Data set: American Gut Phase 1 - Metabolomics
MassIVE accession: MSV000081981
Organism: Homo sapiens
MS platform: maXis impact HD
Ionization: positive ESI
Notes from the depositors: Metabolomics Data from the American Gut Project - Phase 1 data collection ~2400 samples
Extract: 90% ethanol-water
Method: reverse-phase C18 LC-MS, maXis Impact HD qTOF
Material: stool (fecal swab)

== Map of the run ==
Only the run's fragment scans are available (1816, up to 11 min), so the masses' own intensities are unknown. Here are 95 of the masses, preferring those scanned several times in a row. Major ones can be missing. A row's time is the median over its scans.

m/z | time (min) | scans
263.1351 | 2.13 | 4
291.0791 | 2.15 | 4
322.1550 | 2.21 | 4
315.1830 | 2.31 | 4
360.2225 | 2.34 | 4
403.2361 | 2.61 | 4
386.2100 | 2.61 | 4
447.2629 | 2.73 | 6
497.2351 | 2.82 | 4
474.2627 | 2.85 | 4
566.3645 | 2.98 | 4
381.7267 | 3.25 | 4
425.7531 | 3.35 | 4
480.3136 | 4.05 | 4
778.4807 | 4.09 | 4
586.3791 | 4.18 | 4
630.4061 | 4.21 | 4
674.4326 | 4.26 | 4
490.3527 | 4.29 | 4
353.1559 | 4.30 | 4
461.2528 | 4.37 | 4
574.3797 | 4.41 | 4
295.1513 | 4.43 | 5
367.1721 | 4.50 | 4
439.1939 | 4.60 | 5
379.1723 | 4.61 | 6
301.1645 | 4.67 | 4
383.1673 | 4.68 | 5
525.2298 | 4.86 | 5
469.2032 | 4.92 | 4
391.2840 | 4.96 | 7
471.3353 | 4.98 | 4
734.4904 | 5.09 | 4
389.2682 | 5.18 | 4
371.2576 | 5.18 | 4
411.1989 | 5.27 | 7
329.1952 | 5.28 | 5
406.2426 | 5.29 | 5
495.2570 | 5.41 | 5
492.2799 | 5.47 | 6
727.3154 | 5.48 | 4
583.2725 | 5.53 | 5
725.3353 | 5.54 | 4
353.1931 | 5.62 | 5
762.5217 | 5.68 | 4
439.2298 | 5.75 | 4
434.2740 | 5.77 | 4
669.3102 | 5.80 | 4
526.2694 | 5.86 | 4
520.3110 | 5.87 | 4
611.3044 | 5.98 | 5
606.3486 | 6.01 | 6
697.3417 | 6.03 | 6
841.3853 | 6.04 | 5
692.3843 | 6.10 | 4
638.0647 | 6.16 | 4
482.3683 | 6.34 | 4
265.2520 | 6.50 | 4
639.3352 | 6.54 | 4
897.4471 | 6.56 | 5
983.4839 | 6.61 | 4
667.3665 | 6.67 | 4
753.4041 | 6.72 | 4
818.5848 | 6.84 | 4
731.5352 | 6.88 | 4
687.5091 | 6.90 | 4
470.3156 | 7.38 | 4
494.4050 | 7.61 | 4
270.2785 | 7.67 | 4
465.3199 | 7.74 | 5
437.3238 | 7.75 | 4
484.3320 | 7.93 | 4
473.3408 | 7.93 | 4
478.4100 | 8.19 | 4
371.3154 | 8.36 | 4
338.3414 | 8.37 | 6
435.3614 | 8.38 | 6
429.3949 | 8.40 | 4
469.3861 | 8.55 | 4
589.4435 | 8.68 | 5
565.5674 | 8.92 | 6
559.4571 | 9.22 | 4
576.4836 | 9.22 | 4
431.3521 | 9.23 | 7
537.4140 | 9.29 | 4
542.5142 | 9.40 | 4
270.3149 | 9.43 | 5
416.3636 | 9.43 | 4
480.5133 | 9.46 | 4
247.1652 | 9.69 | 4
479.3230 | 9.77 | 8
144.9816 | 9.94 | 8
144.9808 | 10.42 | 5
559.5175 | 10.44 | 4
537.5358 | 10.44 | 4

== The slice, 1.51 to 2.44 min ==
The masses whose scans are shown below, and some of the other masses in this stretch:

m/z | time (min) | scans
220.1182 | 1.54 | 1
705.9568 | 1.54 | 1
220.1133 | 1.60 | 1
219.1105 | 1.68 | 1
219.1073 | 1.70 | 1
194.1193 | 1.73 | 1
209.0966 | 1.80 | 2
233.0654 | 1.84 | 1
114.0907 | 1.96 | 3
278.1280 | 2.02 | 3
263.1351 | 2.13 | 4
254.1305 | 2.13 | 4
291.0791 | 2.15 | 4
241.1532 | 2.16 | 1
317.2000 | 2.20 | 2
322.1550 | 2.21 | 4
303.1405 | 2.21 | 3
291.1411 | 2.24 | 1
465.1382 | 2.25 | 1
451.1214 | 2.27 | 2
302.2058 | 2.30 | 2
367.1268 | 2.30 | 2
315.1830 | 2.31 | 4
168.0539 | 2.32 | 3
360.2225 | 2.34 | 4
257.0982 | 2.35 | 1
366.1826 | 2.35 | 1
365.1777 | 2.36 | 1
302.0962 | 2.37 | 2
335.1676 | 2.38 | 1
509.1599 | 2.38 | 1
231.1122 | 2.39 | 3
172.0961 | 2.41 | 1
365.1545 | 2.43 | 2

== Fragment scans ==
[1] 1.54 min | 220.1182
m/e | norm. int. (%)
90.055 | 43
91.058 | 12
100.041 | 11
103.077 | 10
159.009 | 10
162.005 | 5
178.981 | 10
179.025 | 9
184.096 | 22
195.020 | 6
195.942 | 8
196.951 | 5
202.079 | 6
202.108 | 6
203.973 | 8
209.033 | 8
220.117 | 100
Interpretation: Tentatively pantothenic acid, CC(C)(CO)C(O)C(=O)NCCC(=O)O or a related isomer (C9H17NO5, [M+H]+).

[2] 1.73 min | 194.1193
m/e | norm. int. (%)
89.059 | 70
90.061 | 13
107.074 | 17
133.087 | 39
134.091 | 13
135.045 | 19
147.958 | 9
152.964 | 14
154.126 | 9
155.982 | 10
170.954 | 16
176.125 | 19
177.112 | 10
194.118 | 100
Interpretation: Neutral losses: C3H9N to 135.045. Small ions: 89.059 C4H9O2+. Often a marker: 89.059 (polyethylene glycol unit); isomers are possible. Formula: undetermined. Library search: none.

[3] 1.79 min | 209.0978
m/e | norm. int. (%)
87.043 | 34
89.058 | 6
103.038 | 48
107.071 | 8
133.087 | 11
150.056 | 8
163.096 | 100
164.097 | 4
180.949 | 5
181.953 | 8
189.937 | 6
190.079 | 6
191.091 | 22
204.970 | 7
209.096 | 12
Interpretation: Small ions: 107.071 C4H11O3+. Formula: undetermined. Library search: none.

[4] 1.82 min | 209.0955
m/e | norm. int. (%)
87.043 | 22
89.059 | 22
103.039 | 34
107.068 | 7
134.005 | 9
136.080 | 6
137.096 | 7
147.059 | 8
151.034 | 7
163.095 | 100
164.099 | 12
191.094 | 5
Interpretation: Small ions: 103.039 C4H7O3+, 89.059 C4H9O2+. Often a marker: 89.059 (polyethylene glycol unit); isomers are possible. Formula: undetermined. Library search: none.

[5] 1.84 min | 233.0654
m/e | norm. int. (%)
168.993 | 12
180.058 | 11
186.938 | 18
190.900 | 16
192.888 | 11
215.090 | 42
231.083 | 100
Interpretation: Ion formula probably C8H10N4NaO3+. This ion alone may not settle the call.

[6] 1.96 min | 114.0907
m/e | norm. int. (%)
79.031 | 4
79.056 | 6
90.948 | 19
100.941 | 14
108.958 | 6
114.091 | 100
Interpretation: The ion is C6H12NO+. This scan alone may not settle the call.

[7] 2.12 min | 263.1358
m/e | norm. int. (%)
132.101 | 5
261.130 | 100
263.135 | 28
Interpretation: Ion formula probably C12H20N2NaO3+. This ion alone may not settle the call.

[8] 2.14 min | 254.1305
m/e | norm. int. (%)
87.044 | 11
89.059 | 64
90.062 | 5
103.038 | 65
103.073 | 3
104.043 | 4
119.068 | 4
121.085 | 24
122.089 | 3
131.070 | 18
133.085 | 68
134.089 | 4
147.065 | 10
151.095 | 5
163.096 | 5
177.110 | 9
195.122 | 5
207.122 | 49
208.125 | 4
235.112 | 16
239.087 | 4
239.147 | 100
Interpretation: Formula: undetermined. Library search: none.

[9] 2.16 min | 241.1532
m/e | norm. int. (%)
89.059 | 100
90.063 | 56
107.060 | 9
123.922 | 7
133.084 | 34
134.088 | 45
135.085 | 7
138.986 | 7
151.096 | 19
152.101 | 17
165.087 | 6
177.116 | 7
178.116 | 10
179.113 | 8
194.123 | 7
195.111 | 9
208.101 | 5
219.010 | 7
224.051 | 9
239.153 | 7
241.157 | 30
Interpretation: Ion formula probably C12H21N2O3+. This scan alone may not settle the call.

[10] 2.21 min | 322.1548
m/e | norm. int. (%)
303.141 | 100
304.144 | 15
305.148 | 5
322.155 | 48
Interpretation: Ion formula probably C19H20N3O2+. This scan alone may not settle the call.

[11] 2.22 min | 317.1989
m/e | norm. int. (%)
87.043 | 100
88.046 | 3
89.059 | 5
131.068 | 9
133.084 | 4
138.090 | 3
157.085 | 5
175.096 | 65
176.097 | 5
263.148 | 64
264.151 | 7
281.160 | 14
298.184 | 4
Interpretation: Small ions: 89.059 C4H9O2+, 87.043 C4H7O2+. Formula: undetermined. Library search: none.

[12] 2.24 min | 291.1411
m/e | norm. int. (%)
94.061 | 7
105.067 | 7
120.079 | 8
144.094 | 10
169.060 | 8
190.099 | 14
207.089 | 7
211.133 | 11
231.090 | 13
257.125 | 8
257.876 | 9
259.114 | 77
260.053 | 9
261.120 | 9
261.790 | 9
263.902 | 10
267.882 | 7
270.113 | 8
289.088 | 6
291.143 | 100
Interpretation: Neutral losses: CH4O to 259.114. Small ions: 169.060 C7H9N2O3+. Formula: undetermined. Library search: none.

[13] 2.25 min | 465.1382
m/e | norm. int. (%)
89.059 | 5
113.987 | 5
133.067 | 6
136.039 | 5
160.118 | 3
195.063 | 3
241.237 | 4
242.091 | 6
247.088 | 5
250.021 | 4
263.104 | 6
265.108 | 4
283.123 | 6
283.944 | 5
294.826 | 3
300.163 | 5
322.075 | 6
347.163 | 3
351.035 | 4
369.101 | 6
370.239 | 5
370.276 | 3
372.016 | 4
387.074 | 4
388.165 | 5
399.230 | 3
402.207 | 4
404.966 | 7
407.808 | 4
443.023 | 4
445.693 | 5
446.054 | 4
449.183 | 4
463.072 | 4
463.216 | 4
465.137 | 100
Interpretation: Ion formula probably C20H26NaO11+. This scan alone may not settle the call.

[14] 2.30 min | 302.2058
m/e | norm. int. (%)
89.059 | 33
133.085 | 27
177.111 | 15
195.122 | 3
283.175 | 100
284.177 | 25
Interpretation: Probably not a sample metabolite as such: magnesium adduct ion, MgC16H31O2Na+. Estimated probability 0.53.

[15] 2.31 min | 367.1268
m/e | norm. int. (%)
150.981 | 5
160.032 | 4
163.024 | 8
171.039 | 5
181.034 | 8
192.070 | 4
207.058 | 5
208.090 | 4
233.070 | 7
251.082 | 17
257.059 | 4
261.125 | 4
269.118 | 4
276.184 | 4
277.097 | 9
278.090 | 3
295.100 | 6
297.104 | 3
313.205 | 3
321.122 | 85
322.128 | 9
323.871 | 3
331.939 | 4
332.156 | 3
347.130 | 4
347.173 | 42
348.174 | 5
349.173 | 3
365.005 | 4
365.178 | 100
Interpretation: Ion formula probably C20H19N2O5+. This scan alone may not settle the call. Some main peaks are unassigned, so the spectrum may be mixed.

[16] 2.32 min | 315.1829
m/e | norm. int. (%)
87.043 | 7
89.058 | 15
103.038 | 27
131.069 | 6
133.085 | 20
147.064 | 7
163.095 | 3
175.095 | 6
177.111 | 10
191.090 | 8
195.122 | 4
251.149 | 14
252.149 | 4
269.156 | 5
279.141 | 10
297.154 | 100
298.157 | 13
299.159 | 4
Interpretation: Probably not a sample metabolite as such: magnesium adduct ion, MgC15H31O3S+. Estimated probability 0.50.

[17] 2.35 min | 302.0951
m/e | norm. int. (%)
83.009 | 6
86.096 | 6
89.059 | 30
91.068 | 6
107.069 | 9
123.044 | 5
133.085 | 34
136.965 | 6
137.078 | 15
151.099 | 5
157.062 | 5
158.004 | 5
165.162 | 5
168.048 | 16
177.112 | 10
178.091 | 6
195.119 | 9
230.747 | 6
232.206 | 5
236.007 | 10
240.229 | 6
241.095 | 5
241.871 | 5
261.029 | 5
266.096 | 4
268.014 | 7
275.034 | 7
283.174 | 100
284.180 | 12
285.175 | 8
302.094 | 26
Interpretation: Ion formula probably C15H16N3O2S+. This scan alone may not settle the call. Some main peaks are unassigned, so the spectrum may be mixed.

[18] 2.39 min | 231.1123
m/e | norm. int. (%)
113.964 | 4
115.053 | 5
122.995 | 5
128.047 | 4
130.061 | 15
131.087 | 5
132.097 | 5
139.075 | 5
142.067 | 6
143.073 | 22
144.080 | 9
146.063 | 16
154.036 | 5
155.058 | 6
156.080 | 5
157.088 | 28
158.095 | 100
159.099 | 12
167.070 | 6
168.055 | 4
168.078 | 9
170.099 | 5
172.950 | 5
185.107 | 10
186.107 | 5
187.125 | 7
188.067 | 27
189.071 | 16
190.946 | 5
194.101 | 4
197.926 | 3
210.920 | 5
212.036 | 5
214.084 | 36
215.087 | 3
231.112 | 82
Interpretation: The ion is C13H15N2O2+. This scan alone may not settle the call.

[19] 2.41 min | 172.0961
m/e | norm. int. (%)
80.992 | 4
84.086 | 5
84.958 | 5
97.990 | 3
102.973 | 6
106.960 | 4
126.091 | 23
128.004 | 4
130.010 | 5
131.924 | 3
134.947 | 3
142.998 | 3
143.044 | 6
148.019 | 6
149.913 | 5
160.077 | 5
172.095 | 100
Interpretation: The ion is C8H14NO3+. This scan alone may not settle the call.

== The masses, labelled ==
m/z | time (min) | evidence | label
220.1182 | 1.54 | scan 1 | tentatively pantothenic acid or an isomer, C9H17NO5 [M+H]+
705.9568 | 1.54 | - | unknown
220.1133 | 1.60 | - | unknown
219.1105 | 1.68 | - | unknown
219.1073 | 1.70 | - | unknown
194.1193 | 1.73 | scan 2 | unknown
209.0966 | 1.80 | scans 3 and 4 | unknown
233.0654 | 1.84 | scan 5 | tentatively C8H10N4NaO3+
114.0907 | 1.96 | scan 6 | probably C6H12NO+
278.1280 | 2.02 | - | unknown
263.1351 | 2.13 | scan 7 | tentatively C12H20N2NaO3+
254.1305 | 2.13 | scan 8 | unknown
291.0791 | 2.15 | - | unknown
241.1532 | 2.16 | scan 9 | tentatively C12H21N2O3+
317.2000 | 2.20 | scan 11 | unknown
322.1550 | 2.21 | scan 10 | tentatively C19H20N3O2+
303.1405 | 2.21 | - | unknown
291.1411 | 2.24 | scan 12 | unknown
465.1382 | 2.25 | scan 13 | tentatively C20H26NaO11+
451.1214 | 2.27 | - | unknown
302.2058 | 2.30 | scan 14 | probably a magnesium adduct ion
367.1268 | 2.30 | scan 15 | tentatively C20H19N2O5+ (the spectrum may be mixed)
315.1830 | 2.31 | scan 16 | probably a magnesium adduct ion, in a PEG-type series, so probably a contaminant
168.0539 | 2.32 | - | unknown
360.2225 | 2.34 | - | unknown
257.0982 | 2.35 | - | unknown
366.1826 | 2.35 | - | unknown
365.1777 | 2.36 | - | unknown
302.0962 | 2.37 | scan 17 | tentatively C15H16N3O2S+ (the spectrum may be mixed)
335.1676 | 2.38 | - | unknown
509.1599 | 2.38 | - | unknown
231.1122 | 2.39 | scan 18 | probably C13H15N2O2+
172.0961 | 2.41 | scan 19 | probably C8H14NO3+
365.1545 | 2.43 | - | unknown